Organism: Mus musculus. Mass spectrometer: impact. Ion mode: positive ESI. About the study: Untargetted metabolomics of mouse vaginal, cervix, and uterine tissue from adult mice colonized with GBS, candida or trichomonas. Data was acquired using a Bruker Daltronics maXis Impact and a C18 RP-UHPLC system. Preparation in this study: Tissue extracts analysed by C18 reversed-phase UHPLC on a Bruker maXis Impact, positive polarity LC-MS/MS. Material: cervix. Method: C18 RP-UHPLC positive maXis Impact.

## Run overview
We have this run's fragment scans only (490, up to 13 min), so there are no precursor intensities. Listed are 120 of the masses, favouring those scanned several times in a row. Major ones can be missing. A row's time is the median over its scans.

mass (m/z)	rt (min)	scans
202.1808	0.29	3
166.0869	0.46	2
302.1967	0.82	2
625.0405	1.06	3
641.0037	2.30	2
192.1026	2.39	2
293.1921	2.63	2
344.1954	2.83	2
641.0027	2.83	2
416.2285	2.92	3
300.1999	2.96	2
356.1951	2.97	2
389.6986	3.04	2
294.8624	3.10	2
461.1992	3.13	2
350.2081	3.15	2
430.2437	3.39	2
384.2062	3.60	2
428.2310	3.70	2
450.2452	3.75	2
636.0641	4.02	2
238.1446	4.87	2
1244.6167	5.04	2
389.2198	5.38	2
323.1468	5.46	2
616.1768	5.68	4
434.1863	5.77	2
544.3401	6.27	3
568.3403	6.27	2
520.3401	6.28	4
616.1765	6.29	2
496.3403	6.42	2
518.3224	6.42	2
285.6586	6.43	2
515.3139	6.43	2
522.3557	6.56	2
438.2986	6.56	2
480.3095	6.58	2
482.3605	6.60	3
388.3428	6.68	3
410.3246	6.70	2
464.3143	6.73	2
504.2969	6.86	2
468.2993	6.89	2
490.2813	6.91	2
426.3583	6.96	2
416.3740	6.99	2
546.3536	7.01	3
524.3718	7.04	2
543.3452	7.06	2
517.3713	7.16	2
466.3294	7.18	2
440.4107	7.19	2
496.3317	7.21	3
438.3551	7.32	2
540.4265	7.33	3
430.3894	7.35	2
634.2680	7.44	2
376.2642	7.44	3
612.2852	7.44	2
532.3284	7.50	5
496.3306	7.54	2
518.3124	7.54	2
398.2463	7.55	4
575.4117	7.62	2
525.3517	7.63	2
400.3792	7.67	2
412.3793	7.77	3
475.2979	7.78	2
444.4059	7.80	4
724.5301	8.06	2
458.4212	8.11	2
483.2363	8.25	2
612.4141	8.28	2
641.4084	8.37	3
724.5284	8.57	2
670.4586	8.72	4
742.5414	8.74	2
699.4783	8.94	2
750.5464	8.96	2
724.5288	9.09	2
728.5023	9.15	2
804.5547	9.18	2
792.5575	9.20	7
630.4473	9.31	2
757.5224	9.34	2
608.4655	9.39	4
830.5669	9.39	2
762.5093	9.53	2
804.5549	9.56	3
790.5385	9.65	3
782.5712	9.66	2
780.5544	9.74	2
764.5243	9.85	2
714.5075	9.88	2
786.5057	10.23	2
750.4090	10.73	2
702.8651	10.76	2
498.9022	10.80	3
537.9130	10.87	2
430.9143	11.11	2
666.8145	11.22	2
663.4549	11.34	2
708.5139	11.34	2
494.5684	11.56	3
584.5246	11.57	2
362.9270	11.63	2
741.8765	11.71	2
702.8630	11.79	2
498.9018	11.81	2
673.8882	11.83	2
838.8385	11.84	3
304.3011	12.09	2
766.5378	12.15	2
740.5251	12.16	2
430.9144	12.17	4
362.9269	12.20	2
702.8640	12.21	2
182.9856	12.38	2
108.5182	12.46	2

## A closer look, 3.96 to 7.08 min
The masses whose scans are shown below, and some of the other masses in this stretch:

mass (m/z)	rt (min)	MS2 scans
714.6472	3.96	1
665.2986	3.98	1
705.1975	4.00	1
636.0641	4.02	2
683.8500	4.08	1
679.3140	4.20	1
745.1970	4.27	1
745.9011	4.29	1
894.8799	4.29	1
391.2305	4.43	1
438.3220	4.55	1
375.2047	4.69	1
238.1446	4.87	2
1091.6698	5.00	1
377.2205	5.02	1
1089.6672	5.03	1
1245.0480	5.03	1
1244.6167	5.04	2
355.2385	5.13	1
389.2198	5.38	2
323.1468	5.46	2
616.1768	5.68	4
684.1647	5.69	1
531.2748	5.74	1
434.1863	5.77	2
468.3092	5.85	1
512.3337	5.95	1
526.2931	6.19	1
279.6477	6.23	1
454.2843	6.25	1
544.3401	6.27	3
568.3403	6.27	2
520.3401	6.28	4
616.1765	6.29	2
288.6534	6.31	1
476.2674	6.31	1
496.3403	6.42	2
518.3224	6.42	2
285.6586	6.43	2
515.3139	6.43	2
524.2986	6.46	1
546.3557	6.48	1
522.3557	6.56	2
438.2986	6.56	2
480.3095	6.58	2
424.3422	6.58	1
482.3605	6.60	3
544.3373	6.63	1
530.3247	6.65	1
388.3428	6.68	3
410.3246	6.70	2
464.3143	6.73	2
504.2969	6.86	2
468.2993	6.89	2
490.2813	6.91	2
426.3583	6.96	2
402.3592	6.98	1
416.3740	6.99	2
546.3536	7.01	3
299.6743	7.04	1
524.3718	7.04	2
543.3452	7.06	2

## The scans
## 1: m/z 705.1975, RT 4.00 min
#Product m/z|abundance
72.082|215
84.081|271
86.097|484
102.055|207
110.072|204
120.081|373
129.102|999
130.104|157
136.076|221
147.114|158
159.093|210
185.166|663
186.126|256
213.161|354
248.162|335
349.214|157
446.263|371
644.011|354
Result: By mass alone: 159.093 C10H11N2+, 147.114 C6H15N2O2+, 120.081 C8H10N+, 110.072 C5H8N3+, 102.055 C4H8NO2+, 86.097 C5H12N+, 84.081 C5H10N+. Often a marker: 159.093 (tryptophan immonium), 120.081 (phenylalanine immonium), 110.072 (histidine immonium); isomers are possible. Formula: undetermined. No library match.

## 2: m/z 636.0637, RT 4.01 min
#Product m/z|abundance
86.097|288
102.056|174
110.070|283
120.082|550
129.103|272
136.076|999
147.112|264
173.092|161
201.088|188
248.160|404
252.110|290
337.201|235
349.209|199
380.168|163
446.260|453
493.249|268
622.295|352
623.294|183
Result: By mass alone: 136.076 C8H10NO+, 129.103 C6H13N2O+, 120.082 C8H10N+, 102.056 C4H8NO2+. Often a marker: 136.076 (tyrosine immonium), 120.082 (phenylalanine immonium); isomers are possible. Formula: undetermined. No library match.

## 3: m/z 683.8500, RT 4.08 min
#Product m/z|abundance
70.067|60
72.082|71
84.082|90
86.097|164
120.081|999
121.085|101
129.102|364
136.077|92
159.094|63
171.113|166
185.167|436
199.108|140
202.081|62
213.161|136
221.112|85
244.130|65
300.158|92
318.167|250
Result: By mass alone: 120.081 C8H10N+, 86.097 C5H12N+. Often a marker: 120.081 (phenylalanine immonium), 86.097 (leucine or isoleucine immonium); isomers are possible. Formula: undetermined. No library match.

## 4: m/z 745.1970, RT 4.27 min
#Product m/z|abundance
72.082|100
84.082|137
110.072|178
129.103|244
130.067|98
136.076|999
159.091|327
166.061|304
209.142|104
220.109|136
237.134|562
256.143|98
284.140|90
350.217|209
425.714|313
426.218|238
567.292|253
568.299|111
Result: By mass alone: 129.103 C6H13N2O+, 110.072 C5H8N3+. Often a marker: 110.072 (histidine immonium); isomers are possible. Formula: undetermined. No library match.

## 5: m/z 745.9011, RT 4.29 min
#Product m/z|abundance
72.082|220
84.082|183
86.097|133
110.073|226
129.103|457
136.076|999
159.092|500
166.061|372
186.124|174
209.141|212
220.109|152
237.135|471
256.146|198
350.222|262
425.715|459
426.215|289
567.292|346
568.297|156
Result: By mass alone: 159.092 C10H11N2+, 136.076 C8H10NO+, 129.103 C6H13N2O+, 86.097 C5H12N+. Often a marker: 159.092 (tryptophan immonium), 136.076 (tyrosine immonium); isomers are possible. Formula: undetermined. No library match.

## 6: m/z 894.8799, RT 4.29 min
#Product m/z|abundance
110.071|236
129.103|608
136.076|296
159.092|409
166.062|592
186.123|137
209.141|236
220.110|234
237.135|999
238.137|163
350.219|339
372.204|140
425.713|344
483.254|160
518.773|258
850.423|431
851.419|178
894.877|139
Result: By mass alone: 159.092 C10H11N2+, 136.076 C8H10NO+, 129.103 C6H13N2O+. Often a marker: 159.092 (tryptophan immonium), 136.076 (tyrosine immonium); isomers are possible. Formula: undetermined. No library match.

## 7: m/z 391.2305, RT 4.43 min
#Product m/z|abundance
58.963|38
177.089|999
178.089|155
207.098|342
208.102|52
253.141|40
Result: [M+H]+ of C15H30N6O6, probably Hexa(methoxymethyl)melamine, COCN(COC)c1nc(N(COC)COC)nc(N(COC)COC)n1. Confidence 0.90. Class: Organonitrogen compounds.
Peak assignments:
  m/z 177.089 C7H9N6+
  m/z 207.098 C7H15N2O5+ (C8H16N4O lost)
  m/z 253.141 C9H21N2O6+ (C6H10N4 lost)
Ranked candidates for C15H30N6O6 [M+H]+:
  Hexa(methoxymethyl)melamine, COCN(COC)c1nc(N(COC)COC)nc(N(COC)COC)n1 (0.90)
  other (0.10)

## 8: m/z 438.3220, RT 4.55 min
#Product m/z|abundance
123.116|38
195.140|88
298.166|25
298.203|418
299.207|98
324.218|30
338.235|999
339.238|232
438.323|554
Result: Candidate ion formulas, none certain: C25H44NO5+ 0.61. Assuming C25H44NO5+: fragment formulas: 338.235 C19H32NO4+, 298.203 C16H28NO4+. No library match.

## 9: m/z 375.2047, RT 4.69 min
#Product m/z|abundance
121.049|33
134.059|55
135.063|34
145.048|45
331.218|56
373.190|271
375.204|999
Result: The ion is C22H28N2NaO2+. Another ion of the same compound would help confirm this.

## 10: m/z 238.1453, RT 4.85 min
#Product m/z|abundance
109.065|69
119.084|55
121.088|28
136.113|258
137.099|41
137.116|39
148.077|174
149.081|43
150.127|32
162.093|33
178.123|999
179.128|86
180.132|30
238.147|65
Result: Ion C13H20NO3+, likely [M+H]+ of C13H19NO3; structure open. Confidence 0.85.
Peak assignments:
  m/z 109.065 C7H9O+ (C6H11NO2 lost)
  m/z 136.113 C9H14N+ (C4H6O3 lost)
  m/z 148.077 C9H10NO+ (C4H10O2 lost)
  m/z 178.123 C11H16NO+ (C2H4O2 lost)
  m/z 238.147 C13H20NO3+ precursor

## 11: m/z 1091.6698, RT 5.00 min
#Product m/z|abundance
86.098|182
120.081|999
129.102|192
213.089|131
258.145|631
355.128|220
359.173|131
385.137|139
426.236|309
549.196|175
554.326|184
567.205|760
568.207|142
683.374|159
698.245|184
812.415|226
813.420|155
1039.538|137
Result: By mass alone: 120.081 C8H10N+. Often a marker: 120.081 (phenylalanine immonium); isomers are possible. Formula: undetermined. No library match.

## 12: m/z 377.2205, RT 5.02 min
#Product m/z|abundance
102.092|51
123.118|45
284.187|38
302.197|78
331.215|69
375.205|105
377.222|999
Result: Ion formula probably C22H30N2NaO2+. A better scan would help confirm this. Confidence 0.69.
Peak assignments:
  m/z 102.092 C5H12NO+
  m/z 284.187 C16H25N2NaO+•
  m/z 302.197 C16H27N2NaO2+•
  m/z 331.215 C21H28N2Na+ (CH2O2 lost)
  m/z 377.222 C22H30N2NaO2+ precursor

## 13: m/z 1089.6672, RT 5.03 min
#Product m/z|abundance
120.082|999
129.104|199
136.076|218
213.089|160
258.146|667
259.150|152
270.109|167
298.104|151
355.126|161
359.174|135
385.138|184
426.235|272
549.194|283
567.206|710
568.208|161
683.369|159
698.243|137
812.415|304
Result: By mass alone: 120.082 C8H10N+. Often a marker: 120.082 (phenylalanine immonium); isomers are possible. Formula: undetermined. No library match.

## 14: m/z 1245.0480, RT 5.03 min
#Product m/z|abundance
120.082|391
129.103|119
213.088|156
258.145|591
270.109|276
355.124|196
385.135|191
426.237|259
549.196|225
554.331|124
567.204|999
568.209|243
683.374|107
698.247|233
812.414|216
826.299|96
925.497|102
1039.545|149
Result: By mass alone: 129.103 C6H13N2O+, 120.082 C8H10N+. Often a marker: 120.082 (phenylalanine immonium); isomers are possible. Formula: undetermined. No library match.

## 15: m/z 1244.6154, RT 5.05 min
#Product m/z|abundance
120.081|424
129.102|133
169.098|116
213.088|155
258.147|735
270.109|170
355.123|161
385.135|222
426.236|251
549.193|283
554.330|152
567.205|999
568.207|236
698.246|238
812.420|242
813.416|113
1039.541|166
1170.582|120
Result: By mass alone: 169.098 C8H13N2O2+, 129.102 C6H13N2O+, 120.081 C8H10N+. Often a marker: 120.081 (phenylalanine immonium); isomers are possible. Formula: undetermined. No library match.

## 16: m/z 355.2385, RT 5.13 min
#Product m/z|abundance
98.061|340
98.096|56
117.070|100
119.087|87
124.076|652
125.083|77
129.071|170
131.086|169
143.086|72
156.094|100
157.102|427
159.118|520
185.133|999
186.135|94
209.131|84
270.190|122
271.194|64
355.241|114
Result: Ion formula probably C22H31N2O2+. Confidence 0.77.
Peak assignments:
  m/z 98.061 C5H8NO+
  m/z 98.096 C6H12N+
  m/z 117.070 C9H9+
  m/z 119.087 C9H11+
  m/z 124.076 C7H10NO+
  m/z 129.071 C10H9+
  m/z 131.086 C10H11+
  m/z 143.086 C11H11+
  m/z 157.102 C12H13+ (C10H18N2O2 lost)
  m/z 159.118 C12H15+ (C10H16N2O2 lost)
  m/z 185.133 C14H17+ (C8H14N2O2 lost)
  m/z 355.241 C22H31N2O2+ precursor

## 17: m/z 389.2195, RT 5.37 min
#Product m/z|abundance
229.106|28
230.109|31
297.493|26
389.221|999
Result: Ion formula probably C23H30N2NaO2+. A better scan would help confirm this.

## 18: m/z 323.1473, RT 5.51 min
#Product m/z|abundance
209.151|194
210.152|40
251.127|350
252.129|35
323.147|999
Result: Ion formula probably C15H24NaO6+. A better scan would help confirm this. Confidence 0.87.
Peak assignments:
  m/z 251.127 C12H20NaO4+ (C3H4O2 lost)
  m/z 323.147 C15H24NaO6+ precursor

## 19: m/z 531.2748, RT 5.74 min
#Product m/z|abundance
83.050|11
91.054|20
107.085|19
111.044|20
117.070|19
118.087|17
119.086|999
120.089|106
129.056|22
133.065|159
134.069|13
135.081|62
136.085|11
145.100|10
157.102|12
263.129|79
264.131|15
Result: By mass alone: 135.081 C9H11O+, 119.086 C9H11+. Formula: undetermined. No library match.

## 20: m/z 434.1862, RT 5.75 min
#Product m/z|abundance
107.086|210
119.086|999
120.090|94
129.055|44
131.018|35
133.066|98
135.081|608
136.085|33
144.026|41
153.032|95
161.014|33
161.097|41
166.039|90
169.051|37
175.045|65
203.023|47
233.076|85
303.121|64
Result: By mass alone: 135.081 C9H11O+, 119.086 C9H11+, 107.086 C8H11+. Formula: undetermined. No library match.

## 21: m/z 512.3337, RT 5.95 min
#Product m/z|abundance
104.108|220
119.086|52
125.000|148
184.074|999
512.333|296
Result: Tentatively the lipid LPC 16:0;O (C24H50NO8P, [M+H]+). Confidence 0.84.
Peak assignments:
  m/z 104.108 C5H14NO+
  m/z 119.086 C9H11+
  m/z 125.000 C2H6O4P+
  m/z 184.074 C5H15NO4P+
  m/z 512.333 C24H51NO8P+ precursor

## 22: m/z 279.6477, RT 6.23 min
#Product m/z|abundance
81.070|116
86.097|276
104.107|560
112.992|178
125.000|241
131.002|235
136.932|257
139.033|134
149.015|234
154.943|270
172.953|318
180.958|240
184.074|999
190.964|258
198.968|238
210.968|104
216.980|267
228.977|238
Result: Formula: undetermined. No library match.

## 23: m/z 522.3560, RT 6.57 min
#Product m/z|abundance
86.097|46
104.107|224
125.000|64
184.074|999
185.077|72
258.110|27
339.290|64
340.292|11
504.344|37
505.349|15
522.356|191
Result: LPC 18:1, C26H52NO7P, [M+H]+; lysophosphatidylcholine by its class-specific fragments.
Peak assignments:
  m/z 86.097 C5H12N+
  m/z 104.107 C5H14NO+
  m/z 125.000 C2H6O4P+
  m/z 184.074 C5H15NO4P+
  m/z 339.290 C21H39O3+ (C5H14NO4P lost)
  m/z 522.356 C26H53NO7P+ precursor

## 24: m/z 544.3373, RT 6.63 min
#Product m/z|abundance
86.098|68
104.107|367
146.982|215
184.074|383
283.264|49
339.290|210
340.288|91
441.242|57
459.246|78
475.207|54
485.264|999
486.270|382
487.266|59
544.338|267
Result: Elutes with scan 23, and the two masses fit one molecule, C26H52NO7P, as [M+H]+ there and [M+Na]+ here. So this ion is probably C26H52NNaO7P+.

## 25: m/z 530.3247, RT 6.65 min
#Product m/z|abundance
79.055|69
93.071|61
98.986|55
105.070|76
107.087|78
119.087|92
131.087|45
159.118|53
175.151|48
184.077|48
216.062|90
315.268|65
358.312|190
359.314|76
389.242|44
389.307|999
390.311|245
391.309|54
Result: Probably LPE 22:4, C27H48NO7P, as [M+H]+. Confidence 0.82.
Peak assignments:
  m/z 79.055 C6H7+
  m/z 93.071 C7H9+
  m/z 105.070 C8H9+
  m/z 119.087 C9H11+
  m/z 159.118 C12H15+
  m/z 184.077 C12H10NO+
  m/z 358.312 C24H40NO+ (C3H9O6P lost)
  m/z 389.307 C25H41O3+ (C2H8NO4P lost)

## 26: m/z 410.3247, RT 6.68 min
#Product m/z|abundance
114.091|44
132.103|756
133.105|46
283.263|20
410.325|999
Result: Ion C22H45NNaO4+, likely [M+Na]+ of C22H45NO4; structure open. Confidence 0.73.
Peak assignments:
  m/z 114.091 C6H12NO+
  m/z 132.103 C6H14NO2+
  m/z 410.325 C22H45NNaO4+ precursor
Ranked candidates for C22H45NO4 [M+Na]+:
  2-[bis(2-hydroxyethyl)amino]ethyl hexadecanoate, CCCCCCCCCCCCCCCC(=O)OCCN(CCO)CCO (0.46)
  other (0.54)

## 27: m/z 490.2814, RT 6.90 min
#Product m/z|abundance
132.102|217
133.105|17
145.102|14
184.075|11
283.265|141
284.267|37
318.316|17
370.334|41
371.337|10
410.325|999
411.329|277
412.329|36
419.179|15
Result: Ion C22H45NNaO7S+, likely [M+Na]+ of C22H45NO7S; structure open. Confidence 0.83.
Peak assignments:
  m/z 132.102 C6H14NO2+
  m/z 283.265 C18H35O2+
  m/z 410.325 C22H45NNaO4+ (SO3 lost)
Ranked candidates for C22H45NO7S [M+Na]+:
  CCCCCCCCCCCCCCCC(=O)OCCN(CCO)CCOS(=O)(=O)O (in silico) (0.20)
  other (0.80)

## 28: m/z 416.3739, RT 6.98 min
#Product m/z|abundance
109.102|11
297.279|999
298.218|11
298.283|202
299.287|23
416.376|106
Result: Ion formula probably C24H50NO4+. Confidence 0.75.
Peak assignments:
  m/z 297.279 C19H37O2+ (C5H13NO2 lost)
  m/z 416.376 C24H50NO4+ precursor
Ranked candidates for C24H50NO4 [M]+:
  CCCCCCCCCCCCCCCCC(=O)OCC[N+](C)(CCO)CCO (in silico) (0.11)
  other (0.89)

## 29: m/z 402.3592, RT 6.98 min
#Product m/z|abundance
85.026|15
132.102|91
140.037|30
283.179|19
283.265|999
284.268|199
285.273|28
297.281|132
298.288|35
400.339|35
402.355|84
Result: Tentatively 2-hexadecanoyloxyethyl-bis(2-hydroxyethyl)-methylazanium, CCCCCCCCCCCCCCCC(=O)OCC[N+](C)(CCO)CCO or a related isomer (C23H48NO4, [M]+). Confidence 0.69.
Peak assignments:
  m/z 132.102 C6H14NO2+
  m/z 283.265 C18H35O2+ (C5H13NO2 lost)
  m/z 297.281 C19H37O2+ (C4H11NO2 lost)
  m/z 402.355 C23H48NO4+ precursor

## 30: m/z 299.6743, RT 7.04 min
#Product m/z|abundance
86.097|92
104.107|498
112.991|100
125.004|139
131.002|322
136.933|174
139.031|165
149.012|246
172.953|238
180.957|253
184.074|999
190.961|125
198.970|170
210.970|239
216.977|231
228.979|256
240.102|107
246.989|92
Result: By mass alone: 86.097 C5H12N+. Formula: undetermined. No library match.

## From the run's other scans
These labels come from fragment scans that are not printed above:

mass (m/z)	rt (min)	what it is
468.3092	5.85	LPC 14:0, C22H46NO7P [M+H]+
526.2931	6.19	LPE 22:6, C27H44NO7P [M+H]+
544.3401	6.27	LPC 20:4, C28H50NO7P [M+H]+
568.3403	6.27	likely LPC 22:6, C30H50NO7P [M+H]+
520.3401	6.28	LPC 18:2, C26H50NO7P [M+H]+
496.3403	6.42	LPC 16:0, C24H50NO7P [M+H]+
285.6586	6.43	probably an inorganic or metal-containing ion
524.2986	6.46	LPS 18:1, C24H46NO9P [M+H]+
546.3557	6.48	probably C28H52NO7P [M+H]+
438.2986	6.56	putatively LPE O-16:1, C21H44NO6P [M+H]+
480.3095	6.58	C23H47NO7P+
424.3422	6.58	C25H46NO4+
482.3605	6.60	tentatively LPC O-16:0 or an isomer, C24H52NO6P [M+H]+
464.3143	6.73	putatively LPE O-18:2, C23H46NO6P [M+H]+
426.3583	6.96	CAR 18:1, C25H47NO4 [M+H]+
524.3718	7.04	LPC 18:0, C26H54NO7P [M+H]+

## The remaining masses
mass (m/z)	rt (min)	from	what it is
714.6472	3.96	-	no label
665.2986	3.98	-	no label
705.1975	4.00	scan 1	no label
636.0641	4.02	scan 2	no label
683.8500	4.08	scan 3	no label
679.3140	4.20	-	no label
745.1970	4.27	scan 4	no label
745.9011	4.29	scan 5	no label
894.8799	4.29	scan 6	no label
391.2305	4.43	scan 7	likely Hexa(methoxymethyl)melamine, C15H30N6O6 [M+H]+, usually a lab contaminant
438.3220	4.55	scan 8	no label
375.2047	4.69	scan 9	probably C22H28N2NaO2+
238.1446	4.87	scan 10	probably C13H19NO3 [M+H]+
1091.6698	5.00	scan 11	no label
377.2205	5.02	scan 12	tentatively C22H30N2NaO2+
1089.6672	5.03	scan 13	no label
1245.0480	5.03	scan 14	no label
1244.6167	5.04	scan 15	no label
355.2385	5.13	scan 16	tentatively C22H31N2O2+
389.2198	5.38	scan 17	tentatively C23H30N2NaO2+
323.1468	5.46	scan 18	tentatively C15H24NaO6+
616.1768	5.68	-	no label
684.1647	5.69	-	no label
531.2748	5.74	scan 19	no label
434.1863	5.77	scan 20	no label
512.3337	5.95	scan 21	tentatively LPC 16:0;O, C24H50NO8P [M+H]+
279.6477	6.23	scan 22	no label
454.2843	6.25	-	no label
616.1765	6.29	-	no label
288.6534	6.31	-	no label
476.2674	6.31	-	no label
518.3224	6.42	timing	probably [M+Na]+ of the molecule that gives 496.3403 (LPC 16:0)
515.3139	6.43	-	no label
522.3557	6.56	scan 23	LPC 18:1, C26H52NO7P [M+H]+
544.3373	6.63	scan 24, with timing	probably [M+Na]+ of the molecule that gives 522.3557 (LPC 18:1)
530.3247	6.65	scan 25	likely LPE 22:4, C27H48NO7P [M+H]+
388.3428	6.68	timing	probably [M+H]+ of the molecule that gives 410.3246 (C22H45NO4)
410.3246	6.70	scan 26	probably C22H45NO4 [M+Na]+
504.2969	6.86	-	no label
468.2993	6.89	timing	probably [M+H]+ of the molecule that gives 490.2813 (C22H45NO7S)
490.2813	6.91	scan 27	probably C22H45NO7S [M+Na]+
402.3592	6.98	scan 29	tentatively 2-hexadecanoyloxyethyl-bis(2-hydroxyethyl)-methylazanium or an isomer, C23H48NO4 [M]+, usually a lab contaminant
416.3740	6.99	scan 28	tentatively C24H50NO4+
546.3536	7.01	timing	probably [M+Na]+ of the molecule that gives 524.3718 (LPC 18:0)
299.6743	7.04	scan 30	no label
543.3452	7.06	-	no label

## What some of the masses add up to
- At 6.42 min, 2 masses probably come from one molecule, LPC 16:0 (C24H50NO7P): 496.3403 [M+H]+ and 518.3224 [M+Na]+.
- At 6.56 min, 2 masses probably come from one molecule, LPC 18:1 (C26H52NO7P): 522.3557 [M+H]+ and 544.3373 [M+Na]+.
- At 6.70 min, 2 masses probably come from one molecule, C22H45NO4: 410.3246 [M+Na]+ and 388.3428 [M+H]+.
- At 6.91 min, 2 masses probably come from one molecule, C22H45NO7S: 490.2813 [M+Na]+ and 468.2993 [M+H]+.
- At 7.04 min, 2 masses probably come from one molecule, LPC 18:0 (C26H54NO7P): 524.3718 [M+H]+ and 546.3536 [M+Na]+.